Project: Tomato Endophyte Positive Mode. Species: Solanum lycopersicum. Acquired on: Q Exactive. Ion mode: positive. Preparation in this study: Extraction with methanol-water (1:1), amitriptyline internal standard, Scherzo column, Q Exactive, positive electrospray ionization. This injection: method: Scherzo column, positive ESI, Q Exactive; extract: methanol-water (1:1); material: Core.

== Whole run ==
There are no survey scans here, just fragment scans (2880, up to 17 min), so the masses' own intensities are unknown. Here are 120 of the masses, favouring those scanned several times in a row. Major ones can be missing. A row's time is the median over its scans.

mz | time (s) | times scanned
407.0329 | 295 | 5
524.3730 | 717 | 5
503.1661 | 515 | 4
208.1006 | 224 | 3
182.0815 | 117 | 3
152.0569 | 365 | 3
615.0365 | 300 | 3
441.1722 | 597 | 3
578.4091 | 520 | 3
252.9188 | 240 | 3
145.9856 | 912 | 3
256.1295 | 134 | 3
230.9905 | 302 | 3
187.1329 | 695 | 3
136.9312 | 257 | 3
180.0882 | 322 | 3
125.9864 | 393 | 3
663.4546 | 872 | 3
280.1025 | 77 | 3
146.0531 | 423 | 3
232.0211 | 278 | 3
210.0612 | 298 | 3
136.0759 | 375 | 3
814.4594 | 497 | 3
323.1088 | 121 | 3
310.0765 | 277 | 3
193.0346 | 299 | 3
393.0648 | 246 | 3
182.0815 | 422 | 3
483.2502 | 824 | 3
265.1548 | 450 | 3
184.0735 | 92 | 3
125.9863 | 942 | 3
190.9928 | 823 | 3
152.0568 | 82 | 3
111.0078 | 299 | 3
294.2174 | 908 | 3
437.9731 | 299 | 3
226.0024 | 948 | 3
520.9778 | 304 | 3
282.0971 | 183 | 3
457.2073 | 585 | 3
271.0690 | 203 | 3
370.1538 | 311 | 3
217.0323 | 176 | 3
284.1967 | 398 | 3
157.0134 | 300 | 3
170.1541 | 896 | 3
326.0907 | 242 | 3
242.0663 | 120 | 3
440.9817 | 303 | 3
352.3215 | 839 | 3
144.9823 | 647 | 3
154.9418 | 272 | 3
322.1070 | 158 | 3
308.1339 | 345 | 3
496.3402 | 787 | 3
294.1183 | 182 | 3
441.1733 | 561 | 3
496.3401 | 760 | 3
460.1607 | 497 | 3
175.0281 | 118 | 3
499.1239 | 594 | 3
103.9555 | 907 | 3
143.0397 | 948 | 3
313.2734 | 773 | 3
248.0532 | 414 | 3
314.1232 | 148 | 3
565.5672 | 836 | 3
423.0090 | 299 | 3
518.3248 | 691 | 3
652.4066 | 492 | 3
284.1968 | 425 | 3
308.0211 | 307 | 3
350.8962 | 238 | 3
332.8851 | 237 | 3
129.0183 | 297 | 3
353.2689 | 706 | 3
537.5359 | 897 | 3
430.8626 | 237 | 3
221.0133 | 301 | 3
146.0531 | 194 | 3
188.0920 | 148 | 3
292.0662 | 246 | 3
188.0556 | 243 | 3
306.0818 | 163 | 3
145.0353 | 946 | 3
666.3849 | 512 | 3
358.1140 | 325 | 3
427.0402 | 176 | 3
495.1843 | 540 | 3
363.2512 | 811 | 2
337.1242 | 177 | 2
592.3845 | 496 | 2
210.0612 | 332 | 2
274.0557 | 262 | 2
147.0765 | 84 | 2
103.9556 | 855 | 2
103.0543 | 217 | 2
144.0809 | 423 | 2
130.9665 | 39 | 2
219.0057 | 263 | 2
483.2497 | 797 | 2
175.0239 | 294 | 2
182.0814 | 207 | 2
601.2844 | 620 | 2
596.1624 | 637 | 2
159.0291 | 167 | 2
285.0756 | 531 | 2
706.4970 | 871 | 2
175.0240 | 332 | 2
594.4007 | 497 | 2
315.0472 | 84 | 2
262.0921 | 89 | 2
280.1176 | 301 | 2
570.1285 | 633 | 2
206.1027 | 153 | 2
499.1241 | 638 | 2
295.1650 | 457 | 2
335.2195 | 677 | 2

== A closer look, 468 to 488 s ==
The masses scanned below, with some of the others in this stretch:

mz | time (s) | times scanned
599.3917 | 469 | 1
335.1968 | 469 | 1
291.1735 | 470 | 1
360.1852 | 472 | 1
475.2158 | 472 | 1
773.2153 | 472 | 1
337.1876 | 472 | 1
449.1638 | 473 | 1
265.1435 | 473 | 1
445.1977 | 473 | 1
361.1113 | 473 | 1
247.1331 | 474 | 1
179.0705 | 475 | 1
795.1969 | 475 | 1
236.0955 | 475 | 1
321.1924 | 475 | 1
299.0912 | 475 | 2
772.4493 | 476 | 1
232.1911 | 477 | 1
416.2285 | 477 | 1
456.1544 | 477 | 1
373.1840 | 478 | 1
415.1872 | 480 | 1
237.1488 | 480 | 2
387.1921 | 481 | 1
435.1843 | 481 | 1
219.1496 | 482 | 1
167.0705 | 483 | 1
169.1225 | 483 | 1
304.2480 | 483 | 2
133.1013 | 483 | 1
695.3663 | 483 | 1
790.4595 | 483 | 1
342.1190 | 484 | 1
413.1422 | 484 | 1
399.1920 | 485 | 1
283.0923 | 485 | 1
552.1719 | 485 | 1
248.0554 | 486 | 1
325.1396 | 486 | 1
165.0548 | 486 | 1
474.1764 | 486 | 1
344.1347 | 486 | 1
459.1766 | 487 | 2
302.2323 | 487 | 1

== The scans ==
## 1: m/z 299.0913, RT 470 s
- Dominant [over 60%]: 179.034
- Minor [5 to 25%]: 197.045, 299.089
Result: Best ion formula, uncertain: C17H15O5+. (p = 0.51).
Peak formulas, by exact mass: 299.089 = precursor; 197.045 = C9H9O5+; 179.034 = C9H7O4+

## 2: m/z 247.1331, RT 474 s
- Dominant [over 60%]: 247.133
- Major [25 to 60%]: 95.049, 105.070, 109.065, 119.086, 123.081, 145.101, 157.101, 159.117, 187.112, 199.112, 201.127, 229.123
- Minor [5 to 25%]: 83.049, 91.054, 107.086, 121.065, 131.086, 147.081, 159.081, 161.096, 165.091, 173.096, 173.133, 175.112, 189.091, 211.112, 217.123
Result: The ion is C15H19O3+. (p = 1.00). Likely class: Prenol lipids.
Peak formulas, by exact mass: 247.133 = precursor; 229.123 = C15H17O2+; 217.123 = C14H17O2+; 211.112 = C15H15O+; 201.127 = C14H17O+; 199.112 = C14H15O+; 189.091 = C12H13O2+; 187.112 = C13H15O+; 175.112 = C12H15O+; 173.133 = C13H17+; 173.096 = C12H13O+; 165.091 = C10H13O2+; 161.096 = C11H13O+; 159.117 = C12H15+; 159.081 = C11H11O+; 157.101 = C12H13+; 147.081 = C10H11O+; 145.101 = C11H13+; 131.086 = C10H11+; 123.081 = C8H11O+; 121.065 = C8H9O+; 119.086 = C9H11+; 109.065 = C7H9O+; 107.086 = C8H11+; 105.070 = C8H9+; 95.049 = C6H7O+; 91.054 = C7H7+; 83.049 = C5H7O+

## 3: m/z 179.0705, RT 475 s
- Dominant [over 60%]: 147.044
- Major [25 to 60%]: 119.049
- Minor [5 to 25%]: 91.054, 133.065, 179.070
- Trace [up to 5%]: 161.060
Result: [M+H]+ of C10H10O3; probably Methyl 4-hydroxycinnamate, COC(=O)C=Cc1ccc(O)cc1 or a near isomer. (p = 0.73). Likely class: Cinnamic acids and derivatives.
Peak formulas, by exact mass: 179.070 = precursor; 161.060 = C10H9O2+; 147.044 = C9H7O2+; 133.065 = C9H9O+; 119.049 = C8H7O+; 91.054 = C7H7+
Candidates for C10H10O3 [M+H]+, with the chance of each: Methyl 4-hydroxycinnamate, COC(=O)C=Cc1ccc(O)cc1 (32%); methyl (2E)-3-(3-hydroxyphenyl)acrylate, COC(=O)C=Cc1cccc(O)c1 (4%); other (64%)

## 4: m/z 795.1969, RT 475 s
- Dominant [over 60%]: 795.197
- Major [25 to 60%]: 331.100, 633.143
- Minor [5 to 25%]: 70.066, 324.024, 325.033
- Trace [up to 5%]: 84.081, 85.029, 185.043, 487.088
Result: Mass differences fit C6H10O5 to 633.143. Small ions: 85.029 C4H5O2+, 84.081 C5H10N+, 70.066 C4H8N+. No formula scored well. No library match.

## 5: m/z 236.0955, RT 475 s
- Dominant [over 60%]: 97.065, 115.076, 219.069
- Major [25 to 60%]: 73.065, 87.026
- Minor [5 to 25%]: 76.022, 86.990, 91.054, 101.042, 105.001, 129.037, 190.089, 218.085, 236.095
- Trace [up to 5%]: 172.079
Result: The ion is C9H18NO4S+. (p = 1.00). Likely class: Carboxylic acids and derivatives.
Peak formulas, by exact mass: 236.095 = precursor; 219.069 = C9H15O4S+; 218.085 = C9H16NO3S+; 190.089 = C8H16NO2S+; 172.079 = C8H14NOS+; 129.037 = C6H9OS+; 115.076 = C6H11O2+; 105.001 = C3H5O2S+; 101.042 = C5H9S+; 97.065 = C6H9O+; 91.054 = C7H7+; 87.026 = C4H7S+; 86.990 = C3H3OS+; 76.022 = C2H6NS+; 73.065 = C4H9O+

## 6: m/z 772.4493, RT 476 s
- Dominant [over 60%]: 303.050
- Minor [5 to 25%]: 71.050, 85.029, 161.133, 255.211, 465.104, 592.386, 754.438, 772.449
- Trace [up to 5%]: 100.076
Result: Best ion formula, uncertain: C39H66NO14+. A better scan would help confirm this. (p = 0.72).
Peak formulas, by exact mass: 772.449 = precursor; 754.438 = C39H64NO13+; 592.386 = C33H54NO8+; 303.050 = C15H11O7+; 255.211 = C19H27+; 161.133 = C12H17+; 100.076 = C5H10NO+; 85.029 = C4H5O2+; 71.050 = C4H7O+

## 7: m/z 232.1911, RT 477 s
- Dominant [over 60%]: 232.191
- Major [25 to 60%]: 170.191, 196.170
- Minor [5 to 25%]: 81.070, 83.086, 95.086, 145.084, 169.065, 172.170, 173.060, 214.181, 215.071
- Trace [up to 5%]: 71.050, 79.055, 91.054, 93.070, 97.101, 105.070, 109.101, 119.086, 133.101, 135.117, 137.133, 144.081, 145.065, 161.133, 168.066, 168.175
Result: The ion is C12H26NO3+. (p = 1.00).
Peak formulas, by exact mass: 232.191 = precursor; 214.181 = C12H24NO2+; 196.170 = C12H22NO+; 172.170 = C10H22NO+; 170.191 = C11H24N+; 168.175 = C11H22N+; 161.133 = C12H17+; 137.133 = C10H17+; 135.117 = C10H15+; 133.101 = C10H13+; 119.086 = C9H11+; 109.101 = C8H13+; 105.070 = C8H9+; 97.101 = C7H13+; 95.086 = C7H11+; 93.070 = C7H9+; 91.054 = C7H7+; 83.086 = C6H11+; 81.070 = C6H9+; 79.055 = C6H7+; 71.050 = C4H7O+

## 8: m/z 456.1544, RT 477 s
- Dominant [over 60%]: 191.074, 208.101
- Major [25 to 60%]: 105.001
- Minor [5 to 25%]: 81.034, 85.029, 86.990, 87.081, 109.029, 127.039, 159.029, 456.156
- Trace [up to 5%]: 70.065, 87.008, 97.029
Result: Small ions: 127.039 C6H7O3+, 109.029 C6H5O2+, 87.081 C5H11O+, 85.029 C4H5O2+, 81.034 C5H5O+. Tentative formulas, best first: C17H30NO11S+, score 0.31. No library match.

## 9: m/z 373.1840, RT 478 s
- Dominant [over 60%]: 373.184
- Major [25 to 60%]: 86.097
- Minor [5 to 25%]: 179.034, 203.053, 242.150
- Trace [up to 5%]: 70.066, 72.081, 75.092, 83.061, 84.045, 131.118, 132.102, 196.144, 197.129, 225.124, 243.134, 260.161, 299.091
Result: Best ion formula, uncertain: C17H26N4NaO4+. Another ion of the same compound would help confirm this. (p = 0.55).
Peak formulas, by exact mass: 373.184 = precursor; 260.161 = C11H22N3O4+; 243.134 = C11H19N2O4+; 242.150 = C11H20N3O3+; 225.124 = C11H17N2O3+; 197.129 = C10H17N2O2+; 196.144 = C10H18N3O+; 179.034 = C9H7O4+; 132.102 = C6H14NO2+; 131.118 = C6H15N2O+; 86.097 = C5H12N+; 84.045 = C4H6NO+; 83.061 = C4H7N2+; 75.092 = C3H11N2+; 72.081 = C4H10N+; 70.066 = C4H8N+

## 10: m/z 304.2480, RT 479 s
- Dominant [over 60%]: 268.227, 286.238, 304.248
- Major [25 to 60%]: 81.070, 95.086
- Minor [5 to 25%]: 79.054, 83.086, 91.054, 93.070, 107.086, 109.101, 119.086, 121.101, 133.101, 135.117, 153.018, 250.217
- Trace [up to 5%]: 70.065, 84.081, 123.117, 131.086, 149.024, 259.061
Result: Ion C16H34NO4+, likely [M+H]+ of C16H33NO4; structure open. (p = 0.96).
Peak formulas, by exact mass: 304.248 = precursor; 286.238 = C16H32NO3+; 268.227 = C16H30NO2+; 250.217 = C16H28NO+; 135.117 = C10H15+; 133.101 = C10H13+; 131.086 = C10H11+; 123.117 = C9H15+; 121.101 = C9H13+; 119.086 = C9H11+; 109.101 = C8H13+; 107.086 = C8H11+; 95.086 = C7H11+; 93.070 = C7H9+; 91.054 = C7H7+; 84.081 = C5H10N+; 83.086 = C6H11+; 81.070 = C6H9+; 79.054 = C6H7+; 70.065 = C4H8N+

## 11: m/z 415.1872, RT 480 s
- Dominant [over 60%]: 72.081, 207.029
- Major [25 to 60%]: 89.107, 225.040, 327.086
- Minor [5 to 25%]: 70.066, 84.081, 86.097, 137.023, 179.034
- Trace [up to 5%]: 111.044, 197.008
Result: Ion C22H27N2O6+, likely [M+H]+ of C22H26N2O6; structure open. (p = 0.73).
Peak formulas, by exact mass: 327.086 = C18H15O6+; 225.040 = C10H9O6+; 207.029 = C10H7O5+; 197.008 = C8H5O6+; 179.034 = C9H7O4+; 137.023 = C7H5O3+; 111.044 = C6H7O2+; 89.107 = C4H13N2+; 86.097 = C5H12N+; 84.081 = C5H10N+; 72.081 = C4H10N+; 70.066 = C4H8N+

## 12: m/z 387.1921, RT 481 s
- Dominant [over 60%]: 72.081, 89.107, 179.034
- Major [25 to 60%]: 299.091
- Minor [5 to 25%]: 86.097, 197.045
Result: Tentative formulas, best first: C21H27N2O5+, score 0.89. The first would be C21H26N2O5 as [M+H]+. Assuming C21H27N2O5+: assigned product ions: 299.091 C17H15O5+, 197.045 C9H9O5+, 179.034 C9H7O4+, 89.107 C4H13N2+, 86.097 C5H12N+, 72.081 C4H10N+. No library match.

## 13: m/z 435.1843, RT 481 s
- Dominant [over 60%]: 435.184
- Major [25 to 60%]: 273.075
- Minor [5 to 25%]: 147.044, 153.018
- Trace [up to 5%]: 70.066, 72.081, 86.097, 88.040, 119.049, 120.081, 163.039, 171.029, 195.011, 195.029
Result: The ion is C17H32NaO11+. Another ion of the same compound would help confirm this.

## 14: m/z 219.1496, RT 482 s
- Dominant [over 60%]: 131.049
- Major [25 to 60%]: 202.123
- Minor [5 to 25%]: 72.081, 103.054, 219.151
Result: [M+H]+ of C13H18N2O; best candidate, uncertain: Cinnamoyl putrescin, NCCCCNC(=O)C=Cc1ccccc1. (p = 0.66). Likely class: Cinnamic acids and derivatives.
Peak formulas, by exact mass: 219.151 = precursor; 202.123 = C13H16NO+; 131.049 = C9H7O+; 103.054 = C8H7+; 72.081 = C4H10N+
Candidates for C13H18N2O [M+H]+, with the chance of each: Cinnamoyl putrescin, NCCCCNC(=O)C=Cc1ccccc1 (66%); other (34%)

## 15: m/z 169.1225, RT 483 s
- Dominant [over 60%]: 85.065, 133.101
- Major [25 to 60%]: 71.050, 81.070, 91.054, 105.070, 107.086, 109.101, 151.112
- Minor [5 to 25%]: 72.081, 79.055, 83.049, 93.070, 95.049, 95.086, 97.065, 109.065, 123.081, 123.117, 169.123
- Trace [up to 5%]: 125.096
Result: The ion is C10H17O2+. (p = 1.00).
Peak formulas, by exact mass: 169.123 = precursor; 151.112 = C10H15O+; 133.101 = C10H13+; 125.096 = C8H13O+; 123.117 = C9H15+; 123.081 = C8H11O+; 109.101 = C8H13+; 109.065 = C7H9O+; 107.086 = C8H11+; 105.070 = C8H9+; 97.065 = C6H9O+; 95.086 = C7H11+; 95.049 = C6H7O+; 93.070 = C7H9+; 91.054 = C7H7+; 85.065 = C5H9O+; 83.049 = C5H7O+; 81.070 = C6H9+; 79.055 = C6H7+; 71.050 = C4H7O+

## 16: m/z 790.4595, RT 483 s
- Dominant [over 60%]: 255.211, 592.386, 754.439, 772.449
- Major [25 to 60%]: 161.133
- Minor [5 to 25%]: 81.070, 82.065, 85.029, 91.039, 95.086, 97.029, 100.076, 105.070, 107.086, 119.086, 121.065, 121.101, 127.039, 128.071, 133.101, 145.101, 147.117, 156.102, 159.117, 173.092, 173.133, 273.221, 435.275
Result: Best ion formula, uncertain: C39H68NO15+. (p = 0.59).
Peak formulas, by exact mass: 772.449 = C39H66NO14+; 754.439 = C39H64NO13+; 592.386 = C33H54NO8+; 435.275 = C25H39O6+; 273.221 = C19H29O+; 255.211 = C19H27+; 173.133 = C13H17+; 161.133 = C12H17+; 159.117 = C12H15+; 156.102 = C8H14NO2+; 147.117 = C11H15+; 145.101 = C11H13+; 133.101 = C10H13+; 128.071 = C6H10NO2+; 127.039 = C6H7O3+; 121.101 = C9H13+; 121.065 = C8H9O+; 119.086 = C9H11+; 107.086 = C8H11+; 105.070 = C8H9+; 100.076 = C5H10NO+; 97.029 = C5H5O2+; 95.086 = C7H11+; 91.039 = C3H7O3+; 85.029 = C4H5O2+; 82.065 = C5H8N+; 81.070 = C6H9+

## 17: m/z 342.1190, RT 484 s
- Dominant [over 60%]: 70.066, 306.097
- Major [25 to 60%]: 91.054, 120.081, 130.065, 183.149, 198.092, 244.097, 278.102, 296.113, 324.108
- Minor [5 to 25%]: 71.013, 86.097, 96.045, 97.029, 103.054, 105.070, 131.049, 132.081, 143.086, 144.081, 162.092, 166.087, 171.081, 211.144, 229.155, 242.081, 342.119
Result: Ion C15H20NO8+, likely [M+H]+ of C15H19NO8; structure open. (p = 0.96). Likely class: Carboxylic acids and derivatives.
Peak formulas, by exact mass: 342.119 = precursor; 324.108 = C15H18NO7+; 306.097 = C15H16NO6+; 296.113 = C14H18NO6+; 278.102 = C14H16NO5+; 244.097 = C14H14NO3+; 242.081 = C14H12NO3+; 198.092 = C13H12NO+; 171.081 = C12H11O+; 166.087 = C9H12NO2+; 162.092 = C10H12NO+; 144.081 = C10H10N+; 143.086 = C11H11+; 132.081 = C9H10N+; 131.049 = C9H7O+; 130.065 = C9H8N+; 120.081 = C8H10N+; 105.070 = C8H9+; 103.054 = C8H7+; 97.029 = C5H5O2+; 96.045 = C5H6NO+; 91.054 = C7H7+; 86.097 = C5H12N+; 71.013 = C3H3O2+; 70.066 = C4H8N+
Candidates for C15H19NO8 [M+H]+, with the chance of each: O=C(O)C(Cc1ccccc1)NCC(=O)C(O)C(O)C(O)C(=O)O (13%); O=C(O)C(Cc1ccccc1)NC(=O)C1OC(O)C(O)C(O)C1O (in silico) (11%); other (76%)

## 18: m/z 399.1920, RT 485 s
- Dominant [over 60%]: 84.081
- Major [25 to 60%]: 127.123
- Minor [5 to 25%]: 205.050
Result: Ion C22H27N2O5+, likely [M+H]+ of C22H26N2O5; structure open. (p = 0.80).
Peak formulas, by exact mass: 205.050 = C11H9O4+; 127.123 = C7H15N2+; 84.081 = C5H10N+
Candidates for C22H26N2O5 [M+H]+, with the chance of each: CN1CCN(CCOc2cc(O)c3c(c2)OC(c2ccc(O)cc2)CC3=O)CC1 (in silico) (16%); other (84%)

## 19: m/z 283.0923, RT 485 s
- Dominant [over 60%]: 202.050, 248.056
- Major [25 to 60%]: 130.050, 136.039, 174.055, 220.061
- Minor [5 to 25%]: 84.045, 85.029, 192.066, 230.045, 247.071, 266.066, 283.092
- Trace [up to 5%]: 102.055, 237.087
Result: The ion is C12H15N2O6+. (p = 1.00). Likely class: Carboxylic acids and derivatives.
Peak formulas, by exact mass: 283.092 = precursor; 266.066 = C12H12NO6+; 248.056 = C12H10NO5+; 247.071 = C12H11N2O4+; 237.087 = C11H13N2O4+; 230.045 = C12H8NO4+; 220.061 = C11H10NO4+; 202.050 = C11H8NO3+; 192.066 = C10H10NO3+; 174.055 = C10H8NO2+; 136.039 = C7H6NO2+; 130.050 = C5H8NO3+; 102.055 = C4H8NO2+; 85.029 = C4H5O2+; 84.045 = C4H6NO+

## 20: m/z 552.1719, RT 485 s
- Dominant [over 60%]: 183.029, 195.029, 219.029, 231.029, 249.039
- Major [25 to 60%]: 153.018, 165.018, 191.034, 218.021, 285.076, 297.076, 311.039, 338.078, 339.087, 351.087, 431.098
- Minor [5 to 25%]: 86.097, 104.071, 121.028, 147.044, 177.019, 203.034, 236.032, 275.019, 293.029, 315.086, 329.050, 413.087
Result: Best ion formula, uncertain: C25H30NO13+. (p = 0.77).
Peak formulas, by exact mass: 431.098 = C21H19O10+; 339.087 = C19H15O6+; 338.078 = C19H14O6+•; 329.050 = C13H13O10+; 315.086 = C17H15O6+; 311.039 = C13H11O9+; 297.076 = C17H13O5+; 293.029 = C13H9O8+; 285.076 = C16H13O5+; 275.019 = C13H7O7+; 249.039 = C12H9O6+; 236.032 = C11H8O6+•; 231.029 = C12H7O5+; 219.029 = C11H7O5+; 218.021 = C11H6O5+•; 203.034 = C11H7O4+; 195.029 = C9H7O5+; 191.034 = C10H7O4+; 183.029 = C8H7O5+; 177.019 = C9H5O4+; 165.018 = C8H5O4+; 153.018 = C7H5O4+; 147.044 = C9H7O2+; 121.028 = C7H5O2+; 104.071 = C4H10NO2+; 86.097 = C5H12N+

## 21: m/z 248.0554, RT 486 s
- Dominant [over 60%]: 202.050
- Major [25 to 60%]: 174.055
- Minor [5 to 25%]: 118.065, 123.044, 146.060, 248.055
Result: The ion is C12H10NO5+. (p = 1.00).
Peak formulas, by exact mass: 248.055 = precursor; 202.050 = C11H8NO3+; 174.055 = C10H8NO2+; 146.060 = C9H8NO+; 123.044 = C7H7O2+; 118.065 = C8H8N+

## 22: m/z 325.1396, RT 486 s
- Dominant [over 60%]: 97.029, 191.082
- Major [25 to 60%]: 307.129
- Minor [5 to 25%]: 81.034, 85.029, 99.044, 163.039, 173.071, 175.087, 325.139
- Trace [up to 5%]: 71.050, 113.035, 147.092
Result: [M+H]+ of C15H20N2O6, probably Quinoxalinedione + 2Methyl +, Cc1cc2[nH]c(=O)c(=O)n(CC(O)C(O)C(O)CO)c2cc1C. (p = 0.77). Likely class: Diazanaphthalenes.
Peak formulas, by exact mass: 325.139 = precursor; 307.129 = C15H19N2O5+; 191.082 = C10H11N2O2+; 175.087 = C10H11N2O+; 173.071 = C10H9N2O+; 163.039 = C9H7O3+; 147.092 = C9H11N2+; 113.035 = C4H5N2O2+; 99.044 = C5H7O2+; 97.029 = C5H5O2+; 85.029 = C4H5O2+; 81.034 = C5H5O+; 71.050 = C4H7O+
Candidates for C15H20N2O6 [M+H]+, with the chance of each: Quinoxalinedione + 2Methyl +, Cc1cc2[nH]c(=O)c(=O)n(CC(O)C(O)C(O)CO)c2cc1C (77%); other (23%)

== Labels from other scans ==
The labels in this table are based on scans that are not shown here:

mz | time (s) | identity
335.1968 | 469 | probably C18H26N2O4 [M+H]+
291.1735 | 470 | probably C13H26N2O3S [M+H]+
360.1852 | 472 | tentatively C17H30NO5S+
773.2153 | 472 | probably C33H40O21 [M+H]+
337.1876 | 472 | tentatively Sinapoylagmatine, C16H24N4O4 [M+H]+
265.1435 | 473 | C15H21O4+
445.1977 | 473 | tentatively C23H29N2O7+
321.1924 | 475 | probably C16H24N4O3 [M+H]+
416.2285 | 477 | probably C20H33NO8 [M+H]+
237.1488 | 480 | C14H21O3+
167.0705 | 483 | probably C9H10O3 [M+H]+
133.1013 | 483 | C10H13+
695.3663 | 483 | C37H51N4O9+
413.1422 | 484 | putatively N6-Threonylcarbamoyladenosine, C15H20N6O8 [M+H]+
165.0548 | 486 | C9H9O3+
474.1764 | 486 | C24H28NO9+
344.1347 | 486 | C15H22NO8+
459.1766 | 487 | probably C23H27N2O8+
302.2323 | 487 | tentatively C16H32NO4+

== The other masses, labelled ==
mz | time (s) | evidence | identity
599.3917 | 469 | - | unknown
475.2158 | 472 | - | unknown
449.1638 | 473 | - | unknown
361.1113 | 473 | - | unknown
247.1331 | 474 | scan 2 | C15H19O3+
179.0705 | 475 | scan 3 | likely Methyl 4-hydroxycinnamate or an isomer, C10H10O3 [M+H]+
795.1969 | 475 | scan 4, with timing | probably [M+Na]+ of the molecule that gives 773.2153 (C33H40O21)
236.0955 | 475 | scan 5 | C9H18NO4S+
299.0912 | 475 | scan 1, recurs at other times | tentatively C17H15O5+ (perhaps background, or a peak's tail)
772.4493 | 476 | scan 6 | tentatively C39H66NO14+
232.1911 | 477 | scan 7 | C12H26NO3+
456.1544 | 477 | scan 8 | unknown
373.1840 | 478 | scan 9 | tentatively C17H26N4NaO4+
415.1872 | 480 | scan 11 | probably C22H26N2O6 [M+H]+
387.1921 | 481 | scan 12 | unknown
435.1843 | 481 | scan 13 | probably C17H32NaO11+
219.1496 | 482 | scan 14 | tentatively Cinnamoyl putrescin, C13H18N2O [M+H]+
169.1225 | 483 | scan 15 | C10H17O2+
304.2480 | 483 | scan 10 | probably C16H33NO4 [M+H]+
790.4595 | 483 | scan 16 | tentatively C39H68NO15+
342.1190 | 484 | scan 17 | probably C15H19NO8 [M+H]+
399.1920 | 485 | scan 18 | probably C22H26N2O5 [M+H]+
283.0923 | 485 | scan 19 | C12H15N2O6+
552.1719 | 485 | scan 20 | tentatively C25H30NO13+
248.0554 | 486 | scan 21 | C12H10NO5+
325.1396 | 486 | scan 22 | likely Quinoxalinedione + 2Methyl +, C15H20N2O6 [M+H]+

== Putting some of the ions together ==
- At 472 s, 2 masses probably come from one molecule, C33H40O21: 773.2153 [M+H]+ and 795.1969 [M+Na]+.